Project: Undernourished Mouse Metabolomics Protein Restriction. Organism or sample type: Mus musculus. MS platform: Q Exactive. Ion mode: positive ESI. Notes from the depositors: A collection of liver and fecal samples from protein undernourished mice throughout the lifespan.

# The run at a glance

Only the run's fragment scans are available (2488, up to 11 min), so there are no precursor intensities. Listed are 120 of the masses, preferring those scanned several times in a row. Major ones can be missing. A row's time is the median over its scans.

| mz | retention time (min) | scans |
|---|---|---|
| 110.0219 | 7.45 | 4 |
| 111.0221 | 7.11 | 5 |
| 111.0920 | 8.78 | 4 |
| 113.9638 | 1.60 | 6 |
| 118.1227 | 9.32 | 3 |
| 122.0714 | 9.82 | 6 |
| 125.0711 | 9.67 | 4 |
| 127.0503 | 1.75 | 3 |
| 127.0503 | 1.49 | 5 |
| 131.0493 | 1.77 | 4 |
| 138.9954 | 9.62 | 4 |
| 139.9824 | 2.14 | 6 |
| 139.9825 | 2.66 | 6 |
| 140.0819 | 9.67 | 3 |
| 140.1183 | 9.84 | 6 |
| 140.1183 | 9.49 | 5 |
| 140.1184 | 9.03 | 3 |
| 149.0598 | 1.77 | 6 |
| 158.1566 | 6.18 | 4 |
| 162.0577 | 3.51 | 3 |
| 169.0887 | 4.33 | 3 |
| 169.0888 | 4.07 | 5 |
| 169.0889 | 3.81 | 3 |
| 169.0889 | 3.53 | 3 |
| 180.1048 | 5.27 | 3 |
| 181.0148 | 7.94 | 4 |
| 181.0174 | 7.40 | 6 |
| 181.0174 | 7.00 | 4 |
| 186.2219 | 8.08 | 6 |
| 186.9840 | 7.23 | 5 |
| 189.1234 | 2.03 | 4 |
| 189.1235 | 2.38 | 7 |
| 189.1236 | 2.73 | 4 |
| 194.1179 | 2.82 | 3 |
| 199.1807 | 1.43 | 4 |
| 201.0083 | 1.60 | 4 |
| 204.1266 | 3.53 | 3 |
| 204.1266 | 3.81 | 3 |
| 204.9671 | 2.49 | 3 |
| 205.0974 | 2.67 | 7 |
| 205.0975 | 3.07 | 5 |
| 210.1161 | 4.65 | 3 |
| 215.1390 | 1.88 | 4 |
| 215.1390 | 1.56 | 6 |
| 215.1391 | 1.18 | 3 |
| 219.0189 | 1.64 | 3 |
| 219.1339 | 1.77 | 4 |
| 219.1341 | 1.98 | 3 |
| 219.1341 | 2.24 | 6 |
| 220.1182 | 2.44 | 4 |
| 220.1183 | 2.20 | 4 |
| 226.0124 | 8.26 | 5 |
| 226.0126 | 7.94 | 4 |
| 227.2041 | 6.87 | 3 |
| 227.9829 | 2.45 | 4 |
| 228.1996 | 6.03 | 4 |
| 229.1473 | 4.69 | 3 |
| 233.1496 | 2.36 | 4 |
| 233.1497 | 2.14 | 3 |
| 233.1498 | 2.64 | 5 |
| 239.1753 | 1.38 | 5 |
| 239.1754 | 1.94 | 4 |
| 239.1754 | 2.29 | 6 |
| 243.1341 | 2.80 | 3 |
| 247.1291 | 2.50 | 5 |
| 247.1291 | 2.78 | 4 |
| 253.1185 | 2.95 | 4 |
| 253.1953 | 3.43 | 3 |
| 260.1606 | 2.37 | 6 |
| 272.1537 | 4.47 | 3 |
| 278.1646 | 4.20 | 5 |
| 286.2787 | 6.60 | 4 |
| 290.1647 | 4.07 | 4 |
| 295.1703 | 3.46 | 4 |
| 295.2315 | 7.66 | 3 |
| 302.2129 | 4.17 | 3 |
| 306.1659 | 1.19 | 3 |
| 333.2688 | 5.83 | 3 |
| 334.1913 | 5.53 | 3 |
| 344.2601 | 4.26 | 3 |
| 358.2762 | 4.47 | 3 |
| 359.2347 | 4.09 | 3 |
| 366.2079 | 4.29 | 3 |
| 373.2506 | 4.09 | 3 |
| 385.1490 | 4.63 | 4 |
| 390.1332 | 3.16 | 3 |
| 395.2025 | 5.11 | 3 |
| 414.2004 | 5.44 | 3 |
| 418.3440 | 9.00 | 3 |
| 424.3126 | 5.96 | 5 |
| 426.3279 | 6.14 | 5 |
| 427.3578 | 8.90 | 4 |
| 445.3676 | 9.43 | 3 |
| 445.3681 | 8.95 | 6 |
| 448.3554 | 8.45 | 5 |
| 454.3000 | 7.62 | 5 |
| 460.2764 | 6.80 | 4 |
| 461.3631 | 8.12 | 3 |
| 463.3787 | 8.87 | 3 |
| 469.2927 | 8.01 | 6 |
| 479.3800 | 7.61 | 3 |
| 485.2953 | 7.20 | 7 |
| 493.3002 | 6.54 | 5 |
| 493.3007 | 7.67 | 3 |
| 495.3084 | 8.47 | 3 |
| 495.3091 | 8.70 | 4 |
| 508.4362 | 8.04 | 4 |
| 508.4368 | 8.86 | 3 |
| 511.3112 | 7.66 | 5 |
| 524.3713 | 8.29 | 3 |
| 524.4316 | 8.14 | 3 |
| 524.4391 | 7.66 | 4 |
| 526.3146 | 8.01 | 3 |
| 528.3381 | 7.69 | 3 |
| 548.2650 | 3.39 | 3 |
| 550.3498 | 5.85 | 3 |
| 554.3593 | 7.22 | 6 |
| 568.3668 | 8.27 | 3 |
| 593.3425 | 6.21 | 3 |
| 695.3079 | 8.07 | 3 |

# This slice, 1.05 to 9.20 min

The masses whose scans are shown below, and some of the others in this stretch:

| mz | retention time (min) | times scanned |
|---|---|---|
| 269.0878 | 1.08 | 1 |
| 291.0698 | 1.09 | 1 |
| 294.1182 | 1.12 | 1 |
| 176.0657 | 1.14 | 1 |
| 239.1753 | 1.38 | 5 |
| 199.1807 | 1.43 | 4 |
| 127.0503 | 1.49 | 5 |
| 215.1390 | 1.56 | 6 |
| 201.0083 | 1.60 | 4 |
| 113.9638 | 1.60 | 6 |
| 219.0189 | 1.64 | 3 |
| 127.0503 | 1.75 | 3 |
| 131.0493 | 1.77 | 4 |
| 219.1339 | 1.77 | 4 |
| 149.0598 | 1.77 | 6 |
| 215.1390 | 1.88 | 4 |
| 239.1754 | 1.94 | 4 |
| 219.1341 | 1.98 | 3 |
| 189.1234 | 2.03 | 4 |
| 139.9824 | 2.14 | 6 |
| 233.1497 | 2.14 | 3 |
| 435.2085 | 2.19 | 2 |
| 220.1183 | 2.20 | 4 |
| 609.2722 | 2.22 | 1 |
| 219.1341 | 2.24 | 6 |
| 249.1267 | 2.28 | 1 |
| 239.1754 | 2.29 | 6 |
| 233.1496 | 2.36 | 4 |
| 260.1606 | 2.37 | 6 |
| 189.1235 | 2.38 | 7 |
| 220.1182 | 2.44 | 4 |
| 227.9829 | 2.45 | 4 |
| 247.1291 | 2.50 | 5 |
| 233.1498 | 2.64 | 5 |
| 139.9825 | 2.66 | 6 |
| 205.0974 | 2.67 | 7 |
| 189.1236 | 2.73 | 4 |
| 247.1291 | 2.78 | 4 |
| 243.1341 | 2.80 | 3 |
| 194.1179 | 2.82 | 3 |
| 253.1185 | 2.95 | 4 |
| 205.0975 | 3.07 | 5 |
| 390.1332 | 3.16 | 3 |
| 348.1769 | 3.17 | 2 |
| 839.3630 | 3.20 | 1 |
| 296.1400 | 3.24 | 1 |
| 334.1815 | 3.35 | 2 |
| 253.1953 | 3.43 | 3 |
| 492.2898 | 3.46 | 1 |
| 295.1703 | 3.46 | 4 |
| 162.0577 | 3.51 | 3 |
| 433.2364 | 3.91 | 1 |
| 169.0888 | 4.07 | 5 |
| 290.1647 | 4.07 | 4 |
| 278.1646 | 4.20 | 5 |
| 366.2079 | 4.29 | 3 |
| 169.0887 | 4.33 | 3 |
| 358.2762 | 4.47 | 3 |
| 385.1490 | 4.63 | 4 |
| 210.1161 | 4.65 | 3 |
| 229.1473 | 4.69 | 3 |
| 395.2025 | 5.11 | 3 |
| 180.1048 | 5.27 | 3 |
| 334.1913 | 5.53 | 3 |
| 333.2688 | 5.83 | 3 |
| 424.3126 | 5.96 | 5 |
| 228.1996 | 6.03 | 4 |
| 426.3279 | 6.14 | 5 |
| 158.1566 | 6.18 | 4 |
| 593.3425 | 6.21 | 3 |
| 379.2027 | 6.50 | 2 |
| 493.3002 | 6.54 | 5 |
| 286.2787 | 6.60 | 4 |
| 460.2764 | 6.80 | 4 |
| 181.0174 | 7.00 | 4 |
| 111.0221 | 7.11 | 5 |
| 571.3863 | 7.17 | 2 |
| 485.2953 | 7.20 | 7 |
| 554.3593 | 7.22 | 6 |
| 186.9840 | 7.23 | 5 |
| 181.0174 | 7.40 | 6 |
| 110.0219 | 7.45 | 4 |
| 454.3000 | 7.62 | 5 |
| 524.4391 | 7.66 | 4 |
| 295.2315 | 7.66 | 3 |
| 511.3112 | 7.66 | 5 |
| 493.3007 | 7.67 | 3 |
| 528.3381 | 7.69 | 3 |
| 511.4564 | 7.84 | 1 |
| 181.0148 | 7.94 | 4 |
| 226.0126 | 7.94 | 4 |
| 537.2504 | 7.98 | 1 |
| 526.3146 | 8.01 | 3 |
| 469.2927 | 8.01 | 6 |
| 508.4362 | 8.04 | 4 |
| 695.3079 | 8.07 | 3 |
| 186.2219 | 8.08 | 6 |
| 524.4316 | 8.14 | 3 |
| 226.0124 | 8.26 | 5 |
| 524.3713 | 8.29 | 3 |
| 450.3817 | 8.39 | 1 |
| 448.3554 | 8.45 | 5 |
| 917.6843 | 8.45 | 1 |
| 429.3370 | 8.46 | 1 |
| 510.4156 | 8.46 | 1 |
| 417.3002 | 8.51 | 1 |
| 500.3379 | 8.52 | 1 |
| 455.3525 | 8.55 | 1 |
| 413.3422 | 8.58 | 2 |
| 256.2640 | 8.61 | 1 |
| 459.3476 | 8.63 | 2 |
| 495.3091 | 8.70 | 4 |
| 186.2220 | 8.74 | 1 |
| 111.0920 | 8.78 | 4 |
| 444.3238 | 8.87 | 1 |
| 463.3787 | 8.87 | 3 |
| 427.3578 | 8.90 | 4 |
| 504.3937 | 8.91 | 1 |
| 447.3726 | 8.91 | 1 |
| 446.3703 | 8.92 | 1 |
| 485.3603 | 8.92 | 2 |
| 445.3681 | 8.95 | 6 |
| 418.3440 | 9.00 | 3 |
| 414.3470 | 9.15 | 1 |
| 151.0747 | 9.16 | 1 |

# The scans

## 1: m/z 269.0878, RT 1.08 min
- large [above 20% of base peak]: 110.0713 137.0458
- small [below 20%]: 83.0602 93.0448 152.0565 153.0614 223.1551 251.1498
[M+H]+ of C10H12N4O5, probably Inosine, O=c1nc[nH]c2c1ncn2C1OC(CO)C(O)C1O. Confidence 0.85.
Annotated peaks:
- 110.0713 C5H8N3+ loss of C5H5NO5
- 137.0458 C5H5N4O+ (*n1cnc2c(=O)nc[nH]c21)
Candidates for C10H12N4O5 [M+H]+, with the chance of each:
- Inosine, O=c1nc[nH]c2c1ncn2C1OC(CO)C(O)C1O 85%
- Allopurinol riboside, OCC1OC(n2ncc3c(O)ncnc32)C(O)C1O 7%
- other 8%

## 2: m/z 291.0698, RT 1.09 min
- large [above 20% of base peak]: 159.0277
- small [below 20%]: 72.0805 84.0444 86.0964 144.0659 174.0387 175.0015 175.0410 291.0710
Comes out with scan 1, and together they fit one molecule, C10H12N4O5, as [M+H]+ there and [M+Na]+ here. [M+Na]+ of C10H12N4O5, probably Inosine, O=c1nc[nH]c2c1ncn2C1OC(CO)C(O)C1O. Confidence 0.80.
Annotated peaks:
- 84.0444 C4H6NO+
- 159.0277 C5H4N4NaO+ loss of C5H8O4
- 291.0710 C10H12N4NaO5+ precursor
Candidates for C10H12N4O5 [M+Na]+, with the chance of each:
- Inosine, O=c1nc[nH]c2c1ncn2C1OC(CO)C(O)C1O 80%
- other 20%

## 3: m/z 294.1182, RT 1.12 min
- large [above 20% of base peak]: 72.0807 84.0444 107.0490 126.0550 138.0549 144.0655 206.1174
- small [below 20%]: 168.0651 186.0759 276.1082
[M+H]+ of C11H19NO8; probably N-Acetylmuramic Acid, CC(=O)NC1C(O)OC(CO)C(O)C1OC(C)C(=O)O or a near isomer. Confidence 0.72. Class: Organooxygen compounds.
Annotated peaks:
- 72.0807 C4H10N+
- 84.0444 C4H6NO+
- 107.0490 C7H7O+
- 126.0550 C6H8NO2+ loss of C5H12O6
- 138.0549 C7H8NO2+
- 144.0655 C6H10NO3+ loss of C5H10O5
- 168.0651 C8H10NO3+
- 186.0759 C8H12NO4+ loss of C3H8O4
- 276.1082 C11H18NO7+ loss of H2O
Candidates for C11H19NO8 [M+H]+, with the chance of each:
- N-Acetylmuramic Acid, CC(=O)NC1C(O)OC(CO)C(O)C1OC(C)C(=O)O 48%
- CC(=O)N(C(=O)C(C)O)C1C(O)OC(CO)C(O)C1O (in silico) 5%
- other 47%

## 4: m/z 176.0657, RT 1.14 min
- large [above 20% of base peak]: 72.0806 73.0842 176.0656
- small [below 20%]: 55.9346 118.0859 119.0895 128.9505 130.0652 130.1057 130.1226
Best ion formula, uncertain: C5H10N3O4+. Possibly formed in the source.

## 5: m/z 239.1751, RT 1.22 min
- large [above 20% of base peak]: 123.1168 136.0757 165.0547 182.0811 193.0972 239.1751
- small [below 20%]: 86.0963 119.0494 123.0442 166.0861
Ion C13H23N2O2+, likely [M+H]+ of C13H22N2O2; structure open. This scan alone may not settle the call. Confidence 0.86.
Annotated peaks:
- 86.0963 C5H12N+ loss of C8H11NO2
- 119.0494 C8H7O+
- 123.0442 C7H7O2+ loss of C6H16N2
- 123.1168 C9H15+ loss of C4H8N2O2
- 136.0757 C8H10NO+ loss of C5H13NO
- 166.0861 C9H12NO2+ loss of C4H11N
- 239.1751 C13H23N2O2+ precursor
Candidates for C13H22N2O2 [M+H]+, with the chance of each:
- 1-(2,2,6,6-tetramethylpiperidin-4-yl)pyrrolidine-2,5-dione, CC1(C)CC(N2C(=O)CCC2=O)CC(C)(C)N1 40%
- 1-(2,2,6,6-tetramethylpiperidin-4-yl)pyrrolidine-2,4-dione, CC1(C)CC(N2CC(=O)CC2=O)CC(C)(C)N1 10%
- 3-(2,2,6,6-tetramethylpiperidin-4-yl)pyrrolidine-2,5-dione, CC1(C)CC(C2CC(=O)NC2=O)CC(C)(C)N1 3%
- other 47%

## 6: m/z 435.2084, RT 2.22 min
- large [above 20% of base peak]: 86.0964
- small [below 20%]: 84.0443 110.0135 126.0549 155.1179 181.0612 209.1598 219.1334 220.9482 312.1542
Formula candidates: C17H31N4O9+, score 0.33. Small ions: 126.0549 C6H8NO2+, 86.0964 C5H12N+, 84.0443 C4H6NO+.

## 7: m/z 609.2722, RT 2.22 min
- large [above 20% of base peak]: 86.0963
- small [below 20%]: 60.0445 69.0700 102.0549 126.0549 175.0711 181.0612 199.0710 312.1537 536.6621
Ion C23H41N6O13+, likely [M+H]+ of C23H40N6O13; structure open. This scan alone may not settle the call. Confidence 0.84.
Annotated peaks:
- 60.0445 C2H6NO+
- 69.0700 C5H9+
- 86.0963 C5H12N+
- 102.0549 C4H8NO2+
- 126.0549 C6H8NO2+
- 175.0711 C6H11N2O4+
- 181.0612 C8H9N2O3+
- 199.0710 C8H11N2O4+
Candidates for C23H40N6O13 [M+H]+, with the chance of each:
- CCC(C)C(NC(=O)C(N)CO)C(=O)NC(CO)C(=O)NC(CO)C(=O)NC(CO)C(=O)NC(CCC(=O)O)C(=O)O (in silico) 15%
- other 85%

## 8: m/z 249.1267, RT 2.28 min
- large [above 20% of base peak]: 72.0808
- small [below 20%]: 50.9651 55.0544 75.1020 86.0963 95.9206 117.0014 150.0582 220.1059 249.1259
[M+H]+ of C10H20N2O3S; probably CSCCC(NC(=O)C(N)C(C)C)C(=O)O or a near isomer. Confidence 0.73. Class: Carboxylic acids and derivatives.
Annotated peaks:
- 55.0544 C4H7+ loss of C6H14N2O3S
- 72.0808 C4H10N+ loss of C6H11NO3S
- 86.0963 C5H12N+ loss of C5H9NO3S
- 117.0014 C4H5O2S+ loss of C6H16N2O
- 150.0582 C5H12NO2S+ loss of C5H9NO
- 249.1259 C10H21N2O3S+ precursor

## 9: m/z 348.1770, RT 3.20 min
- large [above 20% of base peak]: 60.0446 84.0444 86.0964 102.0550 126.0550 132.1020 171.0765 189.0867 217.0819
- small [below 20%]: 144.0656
[M+H]+ of C14H25N3O7; a weak lead is Ser-Glu-Ile, CCC(C)C(NC(=O)C(CCC(=O)O)NC(=O)C(N)CO)C(=O)O or something close to it. Confidence 0.51.
Annotated peaks:
- 60.0446 C2H6NO+
- 84.0444 C4H6NO+
- 86.0964 C5H12N+
- 102.0550 C4H8NO2+
- 126.0550 C6H8NO2+
- 132.1020 C6H14NO2+
- 144.0656 C6H10NO3+
- 171.0765 C7H11N2O3+ loss of C7H15NO4
- 189.0867 C7H13N2O4+ loss of C7H13NO3
- 217.0819 C8H13N2O5+ loss of C6H13NO2
Candidates for C14H25N3O7 [M+H]+, with the chance of each:
- Ser-Glu-Ile, CCC(C)C(NC(=O)C(CCC(=O)O)NC(=O)C(N)CO)C(=O)O 12%
- Ser-Glu-Leu, CC(C)CC(NC(=O)C(CCC(=O)O)NC(=O)C(N)CO)C(=O)O 12%
- other 76%

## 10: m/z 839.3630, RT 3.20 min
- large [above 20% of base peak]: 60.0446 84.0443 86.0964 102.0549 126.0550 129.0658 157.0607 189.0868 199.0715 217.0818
Small ions: 157.0607 C6H9N2O3+, 129.0658 C5H9N2O2+, 126.0550 C6H8NO2+, 102.0549 C4H8NO2+, 86.0964 C5H12N+, 84.0443 C4H6NO+, 60.0446 C2H6NO+.

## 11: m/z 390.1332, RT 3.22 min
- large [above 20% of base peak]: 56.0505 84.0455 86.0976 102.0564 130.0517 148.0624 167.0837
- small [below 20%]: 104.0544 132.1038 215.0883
Ion formula C15H24N3O7S+; adduct and structure open. This scan alone may not settle the call.

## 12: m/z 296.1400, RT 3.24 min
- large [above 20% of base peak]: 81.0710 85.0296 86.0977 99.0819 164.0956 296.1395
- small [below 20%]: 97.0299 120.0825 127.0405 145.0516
Best ion formula, uncertain: C17H18N3O2+. The call may need more than this one scan.

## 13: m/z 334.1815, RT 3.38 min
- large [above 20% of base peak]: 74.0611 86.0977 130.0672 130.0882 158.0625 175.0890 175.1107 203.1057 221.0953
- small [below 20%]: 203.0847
Best ion formula, uncertain: C14H28N3O4S+. This scan alone may not settle the call. Confidence 0.71.
Annotated peaks:
- 158.0625 C7H12NOS+ loss of C7H16N2O3
- 175.0890 C7H15N2OS+ loss of C7H13NO3
- 175.1107 C10H13N3+•
- 203.0847 C8H15N2O2S+ loss of C6H13NO2
- 221.0953 C8H17N2O3S+ loss of C6H11NO
Candidates for C14H27N3O4S [M+H]+, with the chance of each:
- Ala-Ile-Met, CCC(C)C(NC(=O)C(C)N)C(=O)NC(CCSC)C(=O)O 20%
- Ala-Leu-Met, CSCCC(NC(=O)C(CC(C)C)NC(=O)C(C)N)C(=O)O 5%
- other 75%

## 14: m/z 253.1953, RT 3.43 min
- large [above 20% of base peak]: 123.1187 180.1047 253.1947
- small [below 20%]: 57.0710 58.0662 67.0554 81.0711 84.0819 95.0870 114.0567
Best ion formula, uncertain: C19H25+. The call may need more than this one scan.

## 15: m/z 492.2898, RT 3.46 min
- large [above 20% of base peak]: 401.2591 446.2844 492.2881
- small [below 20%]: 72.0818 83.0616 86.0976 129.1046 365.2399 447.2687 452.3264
Precursor loses CH3NO to 447.2687, CH2O2 to 446.2844.

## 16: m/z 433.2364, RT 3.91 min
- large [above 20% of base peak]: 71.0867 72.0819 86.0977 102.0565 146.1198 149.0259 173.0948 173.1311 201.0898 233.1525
Best ion formula, uncertain: C20H37N2O6S+. The call may need more than this one scan.

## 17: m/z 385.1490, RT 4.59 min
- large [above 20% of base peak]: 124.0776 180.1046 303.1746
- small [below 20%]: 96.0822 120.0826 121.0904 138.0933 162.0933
Level 4: C20H21FN4OS | [M+H]+.
Annotated peaks:
- 120.0826 C5H11FNO+

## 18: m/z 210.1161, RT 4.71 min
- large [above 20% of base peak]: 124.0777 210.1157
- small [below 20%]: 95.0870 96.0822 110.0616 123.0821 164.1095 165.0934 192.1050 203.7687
Precursor loses H2O to 192.1050, CH2O2 to 164.1095.

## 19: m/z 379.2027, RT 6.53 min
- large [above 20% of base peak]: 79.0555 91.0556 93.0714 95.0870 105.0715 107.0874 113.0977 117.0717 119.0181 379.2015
No annotation.

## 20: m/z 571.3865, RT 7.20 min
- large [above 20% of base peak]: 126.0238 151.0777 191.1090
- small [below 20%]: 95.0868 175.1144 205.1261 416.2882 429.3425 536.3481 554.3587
Precursor loses NH3 to 554.3587, H2O + NH3 to 536.3481.

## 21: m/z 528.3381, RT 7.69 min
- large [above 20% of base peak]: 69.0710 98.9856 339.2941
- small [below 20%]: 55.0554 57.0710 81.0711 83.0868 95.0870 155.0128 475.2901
Best ion formula, uncertain: C24H50NO11+. The call may need more than this one scan.

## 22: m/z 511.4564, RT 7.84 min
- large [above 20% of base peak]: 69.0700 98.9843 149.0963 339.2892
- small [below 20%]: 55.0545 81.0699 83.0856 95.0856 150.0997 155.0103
Small ions: 149.0963 C10H13O+, 95.0856 C7H11+, 83.0856 C6H11+, 81.0699 C6H9+, 69.0700 C5H9+, 55.0545 C4H7+.

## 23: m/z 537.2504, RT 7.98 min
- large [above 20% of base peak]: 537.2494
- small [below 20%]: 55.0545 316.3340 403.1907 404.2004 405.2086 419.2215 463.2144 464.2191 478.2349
Ion C32H33N4O4+, likely [M+H]+ of C32H32N4O4; structure open. Confidence 0.93.
Annotated peaks:
- 55.0545 C4H7+
- 404.2004 C29H26NO+ loss of C3H7N3O3
- 464.2191 C29H28N4O2+•
- 478.2349 C30H30N4O2+•
- 537.2494 C32H33N4O4+ precursor
Candidates for C32H32N4O4 [M+H]+, with the chance of each:
- C=Cc1c(C)c2cc3cc(C)c(cc4nc(cc5nc(cc1[nH]2)C(C)=C5CCC(=O)O)C(CCC(=O)O)=C4C)[nH]3 26%
- CCC1=C(C)C2=CC3=NC(=CC4=NC(=CC5=NC(=CC1=N2)C(C)=C5)C(C)=C4CCC(=O)O)C(CCC(=O)O)=C3C 12%
- C=Cc1c(C)c2cc3nc(cc4[nH]c(cc5nc(cc1[nH]2)C(C)=C5CC)c(C)c4C(=O)O)C(CCC(=O)O)=C3C 3%
- other 59%

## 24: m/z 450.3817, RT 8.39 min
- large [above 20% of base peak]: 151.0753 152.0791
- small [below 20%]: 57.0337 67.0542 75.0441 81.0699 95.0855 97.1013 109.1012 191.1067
Small ions: 109.1012 C8H13+, 97.1013 C7H13+, 95.0855 C7H11+, 81.0699 C6H9+, 75.0441 C3H7O2+, 67.0542 C5H7+, 57.0337 C3H5O+.

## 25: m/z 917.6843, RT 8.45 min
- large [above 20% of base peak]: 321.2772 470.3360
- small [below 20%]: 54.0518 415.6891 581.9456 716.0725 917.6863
Best ion formula, uncertain: C58H93O8+. Another ion of the same compound would help confirm this.

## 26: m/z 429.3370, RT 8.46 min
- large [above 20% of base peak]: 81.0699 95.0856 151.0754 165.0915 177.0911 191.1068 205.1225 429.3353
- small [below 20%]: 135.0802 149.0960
Ion formula C28H45O3+; adduct and structure open. Confidence 0.99. Class: Prenol lipids.
Annotated peaks:
- 81.0699 C6H9+
- 95.0856 C7H11+
- 135.0802 C9H11O+
- 149.0960 C10H13O+
- 151.0754 C9H11O2+
- 165.0915 C10H13O2+
- 177.0911 C11H13O2+
- 191.1068 C12H15O2+
- 205.1225 C13H17O2+
- 429.3353 C28H45O3+ precursor
Candidates, with the chance of each:
- 13'-Carboxy-gamma-tocopherol, Cc1c(O)cc2c(c1C)OC(C)(CCCC(C)CCCC(C)CCCC(C)C(=O)O)CC2 as [M+H-H2O]+ 14%
- CC(C)=CCCC(C)=CCCC(C)=CCCC(C)(O)CCc1cc(O)c(C)c(C)c1O as [M+H]+ 5%
- CC(C)=CCCC(C)=CCCC(C)=CCCC(C)(O)CCc1c(C)c(O)cc(C)c1O as [M+H]+ 4%
- other 77%

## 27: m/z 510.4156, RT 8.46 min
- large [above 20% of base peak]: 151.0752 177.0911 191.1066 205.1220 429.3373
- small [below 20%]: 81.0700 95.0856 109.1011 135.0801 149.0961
Best ion formula, uncertain: C30H56NO5+. Confidence 0.74.
Annotated peaks:
- 81.0700 C6H9+
- 95.0856 C7H11+
- 109.1011 C8H13+
- 135.0801 C9H11O+
- 149.0961 C10H13O+
- 151.0752 C9H11O2+
- 177.0911 C11H13O2+
- 191.1066 C12H15O2+
- 205.1220 C13H17O2+
- 429.3373 C28H45O3+

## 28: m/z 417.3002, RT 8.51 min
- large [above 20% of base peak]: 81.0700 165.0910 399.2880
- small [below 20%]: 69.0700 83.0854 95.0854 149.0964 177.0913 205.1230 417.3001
Ion formula C26H41O4+; adduct and structure open. Confidence 1.00.
Annotated peaks:
- 69.0700 C5H9+
- 81.0700 C6H9+
- 83.0854 C6H11+
- 95.0854 C7H11+
- 149.0964 C10H13O+
- 165.0910 C10H13O2+
- 177.0913 C11H13O2+
- 205.1230 C13H17O2+
- 399.2880 C26H39O3+ loss of H2O
- 417.3001 C26H41O4+ precursor

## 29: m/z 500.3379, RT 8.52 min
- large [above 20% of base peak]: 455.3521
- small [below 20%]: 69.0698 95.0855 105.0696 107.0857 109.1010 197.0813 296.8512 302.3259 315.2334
Small ions: 109.1010 C8H13+, 107.0857 C8H11+, 105.0696 C8H9+, 95.0855 C7H11+, 69.0698 C5H9+.

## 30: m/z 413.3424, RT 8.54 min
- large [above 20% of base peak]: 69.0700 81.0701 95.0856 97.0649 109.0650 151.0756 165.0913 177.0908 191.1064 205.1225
Best ion formula, uncertain: C28H45O2+. Confidence 0.80.
Annotated peaks:
- 69.0700 C5H9+
- 81.0701 C6H9+
- 95.0856 C7H11+
- 97.0649 C6H9O+
- 109.0650 C7H9O+
- 151.0756 C9H11O2+
- 165.0913 C10H13O2+
- 177.0908 C11H13O2+
- 191.1064 C12H15O2+
- 205.1225 C13H17O2+

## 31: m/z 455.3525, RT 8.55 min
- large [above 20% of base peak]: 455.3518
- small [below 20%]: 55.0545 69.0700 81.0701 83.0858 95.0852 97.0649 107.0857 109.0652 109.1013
Ion formula C30H47O3+; adduct and structure open. Confidence 0.98.
Annotated peaks:
- 55.0545 C4H7+
- 69.0700 C5H9+
- 81.0701 C6H9+
- 83.0858 C6H11+
- 95.0852 C7H11+
- 97.0649 C6H9O+
- 107.0857 C8H11+
- 109.0652 C7H9O+
- 109.1013 C8H13+
- 455.3518 C30H47O3+ precursor
Candidates for C30H46O3 [M+H]+, with the chance of each:
- C=CCCCCCCCCC(=O)OC1CCC2C3CCC4=CC(=O)CCC4C3CCC12CC 10%
- Testosterone undecylenate, C=CCCCCCCCCC(=O)OC1CCC2C3CCC4=CC(=O)CCC4(C)C3CCC12C 9%
- other 81%

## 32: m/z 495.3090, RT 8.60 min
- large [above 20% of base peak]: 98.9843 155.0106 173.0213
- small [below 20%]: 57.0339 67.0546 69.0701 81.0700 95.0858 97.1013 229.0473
Ion C24H48O8P+, likely [M+H]+ of C24H47O8P; structure open. Confidence 0.99. Class: Glycerophospholipids.
Annotated peaks:
- 57.0339 C3H5O+
- 67.0546 C5H7+
- 69.0701 C5H9+
- 81.0700 C6H9+
- 95.0858 C7H11+
- 97.1013 C7H13+
- 98.9843 H4O4P+
- 155.0106 C3H8O5P+
- 173.0213 C3H10O6P+
- 229.0473 C6H14O7P+

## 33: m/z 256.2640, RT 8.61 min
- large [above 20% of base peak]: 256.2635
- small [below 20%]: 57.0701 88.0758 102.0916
Ion C16H34NO+, likely [M+H]+ of C16H33NO; structure open. Confidence 0.98.
Annotated peaks:
- 57.0701 C4H9+ loss of C12H25NO
- 88.0758 C4H10NO+ loss of C12H24
- 102.0916 C5H12NO+ loss of C11H22
- 256.2635 C16H34NO+ precursor
Candidates for C16H33NO [M+H]+, with the chance of each:
- Palmitamide, CCCCCCCCCCCCCCCC(N)=O 22%
- 4-Dodecylmorpholine, CCCCCCCCCCCCN1CCOCC1 4%
- other 74%

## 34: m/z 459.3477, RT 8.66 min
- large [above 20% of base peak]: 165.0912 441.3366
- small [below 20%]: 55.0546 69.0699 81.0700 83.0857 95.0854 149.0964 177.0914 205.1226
Ion formula C29H47O4+; adduct and structure open. Confidence 1.00.
Annotated peaks:
- 55.0546 C4H7+
- 69.0699 C5H9+
- 81.0700 C6H9+
- 83.0857 C6H11+
- 95.0854 C7H11+
- 149.0964 C10H13O+
- 165.0912 C10H13O2+
- 177.0914 C11H13O2+
- 205.1226 C13H17O2+
- 441.3366 C29H45O3+ loss of H2O

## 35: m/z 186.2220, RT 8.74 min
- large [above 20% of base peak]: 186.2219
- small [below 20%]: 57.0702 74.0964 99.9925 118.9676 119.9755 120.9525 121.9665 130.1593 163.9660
Ion formula C12H28N+; adduct and structure open. Confidence 1.00. Class: Organonitrogen compounds.
Annotated peaks:
- 57.0702 C4H9+ loss of C8H19N
- 74.0964 C4H12N+ loss of C8H16
- 130.1593 C8H20N+ loss of C4H8
- 186.2219 C12H28N+ precursor

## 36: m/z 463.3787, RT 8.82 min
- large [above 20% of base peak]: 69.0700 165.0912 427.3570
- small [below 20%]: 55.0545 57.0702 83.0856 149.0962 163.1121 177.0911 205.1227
[M+H]+ of C29H50O4; a weak lead is Cc1c(C)c2c(c(C)c1O)CCC(C)(CCCC(C)CCCC(C)(O)CCCC(C)(C)O)O2 or something close to it. Confidence 0.51.
Annotated peaks:
- 55.0545 C4H7+
- 57.0702 C4H9+
- 69.0700 C5H9+
- 83.0856 C6H11+
- 149.0962 C10H13O+
- 163.1121 C11H15O+
- 165.0912 C10H13O2+
- 177.0911 C11H13O2+
- 205.1227 C13H17O2+
- 427.3570 C29H47O2+ loss of 2 H2O
Candidates for C29H50O4 [M+H]+, with the chance of each:
- Cc1c(C)c2c(c(C)c1O)CCC(C)(CCCC(C)CCCC(C)(O)CCCC(C)(C)O)O2 15%
- Cc1c(C)c2c(c(C)c1O)CCC(C)(CCCC(C)CC(O)CC(C)CCCC(C)(C)O)O2 5%
- other 80%

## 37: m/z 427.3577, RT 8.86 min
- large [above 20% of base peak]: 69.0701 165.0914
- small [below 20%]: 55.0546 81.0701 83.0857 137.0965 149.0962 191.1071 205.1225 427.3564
Appears at about the same time as scan 36, and the two masses fit one molecule, C29H50O4, as [M+H]+ there and [M+H-2H2O]+ here. That would make the ion C29H47O2+.
Annotated peaks:
- 55.0546 C4H7+
- 69.0701 C5H9+
- 81.0701 C6H9+
- 83.0857 C6H11+
- 137.0965 C9H13O+
- 149.0962 C10H13O+
- 165.0914 C10H13O2+
- 191.1071 C12H15O2+
- 205.1225 C13H17O2+
- 427.3564 C29H47O2+ precursor

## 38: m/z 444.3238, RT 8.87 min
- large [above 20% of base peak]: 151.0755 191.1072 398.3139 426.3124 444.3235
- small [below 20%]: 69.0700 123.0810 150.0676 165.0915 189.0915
Formula candidates: C24H47NO4P+, score 0.52; C26H42N3O3+, score 0.10. If right, neutral C24H46NO4P, [M+H]+. Assuming C24H47NO4P+: peaks explained: 426.3124 C24H45NO3P+, 123.0810 C8H11O+, 69.0700 C5H9+. Precursor loses H2O to 426.3124.

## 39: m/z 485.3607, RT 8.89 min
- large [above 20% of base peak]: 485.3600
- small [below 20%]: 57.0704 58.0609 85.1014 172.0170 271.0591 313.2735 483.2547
Comes out with scan 36, and the two masses fit one molecule, C29H50O4, as [M+H]+ there and [M+Na]+ here. [M+Na]+ of C29H50O4; a weak lead is Cc1c(C)c2c(c(C)c1O)CCC(C)(CCCC(C)CCCC(C)(O)CCCC(C)(C)O)O2 or something close to it. Confidence 0.51. Class: Prenol lipids. Another ion of the same compound would help confirm this.
Annotated peaks:
- 57.0704 C4H9+
- 85.1014 C6H13+
- 313.2735 C19H37O3+ loss of C10H13NaO
- 485.3600 C29H50NaO4+ precursor

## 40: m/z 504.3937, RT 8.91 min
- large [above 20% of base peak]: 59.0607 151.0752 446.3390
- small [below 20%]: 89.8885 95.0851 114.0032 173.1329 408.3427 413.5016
Small ions: 173.1329 C13H17+, 95.0851 C7H11+, 59.0607 C2H7N2+.

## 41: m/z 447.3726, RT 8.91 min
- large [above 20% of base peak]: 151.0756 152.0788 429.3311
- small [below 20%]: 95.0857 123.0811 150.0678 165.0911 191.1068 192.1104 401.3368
Small ions: 123.0811 C8H11O+, 95.0857 C7H11+.

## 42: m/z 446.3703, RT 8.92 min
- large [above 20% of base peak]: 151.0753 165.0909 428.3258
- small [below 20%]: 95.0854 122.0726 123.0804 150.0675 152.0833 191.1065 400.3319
Small ions: 123.0804 C8H11O+, 95.0854 C7H11+.

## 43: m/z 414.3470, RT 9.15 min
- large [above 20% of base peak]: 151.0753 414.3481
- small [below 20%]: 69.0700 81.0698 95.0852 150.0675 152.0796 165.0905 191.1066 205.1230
Small ions: 95.0852 C7H11+, 81.0698 C6H9+, 69.0700 C5H9+.

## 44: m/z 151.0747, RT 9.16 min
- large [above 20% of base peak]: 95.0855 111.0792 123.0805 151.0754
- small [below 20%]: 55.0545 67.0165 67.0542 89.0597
Ion C9H11O2+, likely [M+H]+ of C9H10O2; structure open. Confidence 0.84.
Annotated peaks:
- 55.0545 C4H7+ loss of C5H4O2
- 67.0542 C5H7+ loss of C4H4O2
- 95.0855 C7H11+ loss of C2O2
- 123.0805 C8H11O+ loss of CO
- 151.0754 C9H11O2+ precursor

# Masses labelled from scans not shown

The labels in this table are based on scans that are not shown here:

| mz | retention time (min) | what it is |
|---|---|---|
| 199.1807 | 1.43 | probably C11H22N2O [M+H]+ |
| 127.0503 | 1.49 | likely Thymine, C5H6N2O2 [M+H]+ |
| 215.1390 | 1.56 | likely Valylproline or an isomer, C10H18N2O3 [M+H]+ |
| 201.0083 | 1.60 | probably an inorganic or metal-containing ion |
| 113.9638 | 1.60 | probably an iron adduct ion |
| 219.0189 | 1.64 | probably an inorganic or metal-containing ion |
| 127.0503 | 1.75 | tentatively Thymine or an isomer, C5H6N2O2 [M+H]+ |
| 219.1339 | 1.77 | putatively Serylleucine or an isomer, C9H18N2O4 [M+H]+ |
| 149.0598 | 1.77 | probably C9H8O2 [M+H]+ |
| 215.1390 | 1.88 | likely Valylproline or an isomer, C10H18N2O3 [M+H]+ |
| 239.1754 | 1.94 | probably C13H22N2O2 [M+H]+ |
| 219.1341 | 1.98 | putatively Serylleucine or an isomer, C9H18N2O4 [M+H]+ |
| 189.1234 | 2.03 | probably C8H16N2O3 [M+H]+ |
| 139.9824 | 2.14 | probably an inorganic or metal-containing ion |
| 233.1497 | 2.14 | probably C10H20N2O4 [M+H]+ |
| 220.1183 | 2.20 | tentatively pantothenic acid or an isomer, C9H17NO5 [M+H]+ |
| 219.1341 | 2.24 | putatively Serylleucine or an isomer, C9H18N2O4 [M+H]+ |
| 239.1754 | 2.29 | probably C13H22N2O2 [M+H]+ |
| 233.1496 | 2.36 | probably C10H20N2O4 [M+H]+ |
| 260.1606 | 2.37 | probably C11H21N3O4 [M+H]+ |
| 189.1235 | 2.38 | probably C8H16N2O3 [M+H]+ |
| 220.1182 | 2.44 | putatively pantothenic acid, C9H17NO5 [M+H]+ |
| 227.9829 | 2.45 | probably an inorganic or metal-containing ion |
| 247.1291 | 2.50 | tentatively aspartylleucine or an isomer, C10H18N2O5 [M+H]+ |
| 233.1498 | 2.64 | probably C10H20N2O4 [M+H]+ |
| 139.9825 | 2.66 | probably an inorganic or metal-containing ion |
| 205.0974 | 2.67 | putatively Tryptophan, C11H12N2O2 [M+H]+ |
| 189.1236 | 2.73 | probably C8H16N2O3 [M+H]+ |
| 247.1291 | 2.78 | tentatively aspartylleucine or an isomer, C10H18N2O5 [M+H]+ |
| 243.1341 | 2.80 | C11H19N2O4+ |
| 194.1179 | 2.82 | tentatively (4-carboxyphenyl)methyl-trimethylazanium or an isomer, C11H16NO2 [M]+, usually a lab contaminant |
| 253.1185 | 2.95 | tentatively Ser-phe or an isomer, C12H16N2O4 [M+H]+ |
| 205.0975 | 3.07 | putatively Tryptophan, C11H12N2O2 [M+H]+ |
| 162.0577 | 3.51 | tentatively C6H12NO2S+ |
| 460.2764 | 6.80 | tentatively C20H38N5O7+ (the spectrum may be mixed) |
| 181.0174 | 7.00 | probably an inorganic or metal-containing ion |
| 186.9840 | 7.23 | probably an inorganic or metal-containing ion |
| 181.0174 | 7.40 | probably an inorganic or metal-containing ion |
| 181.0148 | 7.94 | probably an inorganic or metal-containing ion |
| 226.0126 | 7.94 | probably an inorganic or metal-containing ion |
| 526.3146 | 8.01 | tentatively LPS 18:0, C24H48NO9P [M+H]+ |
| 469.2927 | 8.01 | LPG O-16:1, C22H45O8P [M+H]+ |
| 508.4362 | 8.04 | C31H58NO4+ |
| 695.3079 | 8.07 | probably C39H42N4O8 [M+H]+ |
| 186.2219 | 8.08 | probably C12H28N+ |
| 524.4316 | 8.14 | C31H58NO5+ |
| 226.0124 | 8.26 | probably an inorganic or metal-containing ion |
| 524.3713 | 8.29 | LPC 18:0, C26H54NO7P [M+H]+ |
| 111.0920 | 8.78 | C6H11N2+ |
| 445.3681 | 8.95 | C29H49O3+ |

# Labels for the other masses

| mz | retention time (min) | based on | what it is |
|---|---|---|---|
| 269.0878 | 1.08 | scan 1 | likely Inosine, C10H12N4O5 [M+H]+ |
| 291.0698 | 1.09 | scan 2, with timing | probably [M+Na]+ of the molecule that gives 269.0878 (likely Inosine) |
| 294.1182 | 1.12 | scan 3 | likely N-Acetylmuramic Acid or an isomer, C11H19NO8 [M+H]+ |
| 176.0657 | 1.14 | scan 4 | tentatively C5H10N3O4+ |
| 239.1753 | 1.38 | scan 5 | probably C13H22N2O2 [M+H]+ |
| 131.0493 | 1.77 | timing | probably [M+H-H2O]+ of the molecule that gives 149.0598 (C9H8O2) |
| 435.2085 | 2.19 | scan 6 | unlabelled |
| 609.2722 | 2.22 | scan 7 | probably C23H40N6O13 [M+H]+ |
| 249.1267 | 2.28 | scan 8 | likely CSCCC(NC(=O)C(N)C(C)C)C(=O)O or an isomer, C10H20N2O3S [M+H]+ |
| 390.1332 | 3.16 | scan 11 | probably C15H24N3O7S+ |
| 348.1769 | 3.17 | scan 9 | tentatively Ser-Glu-Ile or an isomer, C14H25N3O7 [M+H]+ |
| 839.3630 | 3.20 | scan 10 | unlabelled |
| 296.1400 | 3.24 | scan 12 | tentatively C17H18N3O2+ |
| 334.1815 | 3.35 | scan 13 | tentatively C14H28N3O4S+ |
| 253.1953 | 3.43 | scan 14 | tentatively C19H25+ |
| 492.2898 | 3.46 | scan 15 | unlabelled |
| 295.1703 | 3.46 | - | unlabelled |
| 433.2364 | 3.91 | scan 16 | tentatively C20H37N2O6S+ |
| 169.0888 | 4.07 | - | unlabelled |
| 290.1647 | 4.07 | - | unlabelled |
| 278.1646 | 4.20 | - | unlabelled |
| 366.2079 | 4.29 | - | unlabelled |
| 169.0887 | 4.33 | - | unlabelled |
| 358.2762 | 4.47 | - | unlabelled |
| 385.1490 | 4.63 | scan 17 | probably C20H21FN4OS [M+H]+ |
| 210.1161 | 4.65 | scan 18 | unlabelled |
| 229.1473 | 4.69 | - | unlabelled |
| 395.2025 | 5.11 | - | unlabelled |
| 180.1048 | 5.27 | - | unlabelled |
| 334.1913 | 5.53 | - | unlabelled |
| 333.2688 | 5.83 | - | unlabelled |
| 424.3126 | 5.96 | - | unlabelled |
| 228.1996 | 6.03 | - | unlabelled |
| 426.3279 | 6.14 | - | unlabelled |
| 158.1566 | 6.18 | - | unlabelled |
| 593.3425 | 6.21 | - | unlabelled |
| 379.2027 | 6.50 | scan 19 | unlabelled |
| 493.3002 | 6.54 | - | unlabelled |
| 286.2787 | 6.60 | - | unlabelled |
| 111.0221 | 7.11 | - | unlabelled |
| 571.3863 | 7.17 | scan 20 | unlabelled |
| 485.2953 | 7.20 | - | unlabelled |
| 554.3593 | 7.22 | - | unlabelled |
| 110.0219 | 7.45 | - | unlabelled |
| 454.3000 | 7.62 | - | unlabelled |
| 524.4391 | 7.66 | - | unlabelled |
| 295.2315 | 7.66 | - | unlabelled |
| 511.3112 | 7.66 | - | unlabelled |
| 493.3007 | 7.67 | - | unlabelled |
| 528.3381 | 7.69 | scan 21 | tentatively C24H50NO11+ |
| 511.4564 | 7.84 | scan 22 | unlabelled |
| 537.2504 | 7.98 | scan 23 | probably C32H32N4O4 [M+H]+ |
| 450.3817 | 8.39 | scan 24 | unlabelled |
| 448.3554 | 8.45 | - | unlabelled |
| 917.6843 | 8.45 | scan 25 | tentatively C58H93O8+ |
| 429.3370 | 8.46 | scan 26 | C28H45O3+ |
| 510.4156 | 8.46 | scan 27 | tentatively C30H56NO5+ |
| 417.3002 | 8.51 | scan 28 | C26H41O4+ |
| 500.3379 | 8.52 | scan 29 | unlabelled |
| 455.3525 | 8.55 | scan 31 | C30H47O3+ |
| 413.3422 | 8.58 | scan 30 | tentatively C28H45O2+ |
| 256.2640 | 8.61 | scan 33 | probably C16H33NO [M+H]+ |
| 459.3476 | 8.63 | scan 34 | C29H47O4+ |
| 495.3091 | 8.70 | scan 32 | probably C24H47O8P [M+H]+ |
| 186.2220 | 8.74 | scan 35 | C12H28N+ |
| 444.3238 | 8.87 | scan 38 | unlabelled |
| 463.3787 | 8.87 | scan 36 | tentatively Cc1c(C)c2c(c(C)c1O)CCC(C)(CCCC(C)CCCC(C)(O)CCCC(C)(C)O)O2 or an isomer, C29H50O4 [M+H]+ |
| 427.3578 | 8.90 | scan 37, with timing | probably [M+H-2H2O]+ of the molecule that gives 463.3787 (C29H50O4) |
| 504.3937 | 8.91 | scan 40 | unlabelled |
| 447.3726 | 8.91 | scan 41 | unlabelled |
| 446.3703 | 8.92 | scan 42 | unlabelled |
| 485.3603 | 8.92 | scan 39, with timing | probably [M+Na]+ of the molecule that gives 463.3787 (C29H50O4) |
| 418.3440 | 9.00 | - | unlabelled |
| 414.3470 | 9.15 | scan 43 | unlabelled |
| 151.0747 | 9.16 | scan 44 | probably C9H10O2 [M+H]+ |

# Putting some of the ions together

- At 1.08 min, 2 masses probably come from one molecule, likely Inosine (C10H12N4O5): 269.0878 [M+H]+ and 291.0698 [M+Na]+.
- At 1.77 min, 2 masses probably come from one molecule, C9H8O2: 149.0598 [M+H]+ and 131.0493 [M+H-H2O]+.
- At 8.87 min, 3 masses probably come from one molecule, tentatively Cc1c(C)c2c(c(C)c1O)CCC(C)(CCCC(C)CCCC(C)(O)CCCC(C)(C)O)O2 or an isomer (C29H50O4): 463.3787 [M+H]+, 485.3603 [M+Na]+ and 427.3578 [M+H-2H2O]+.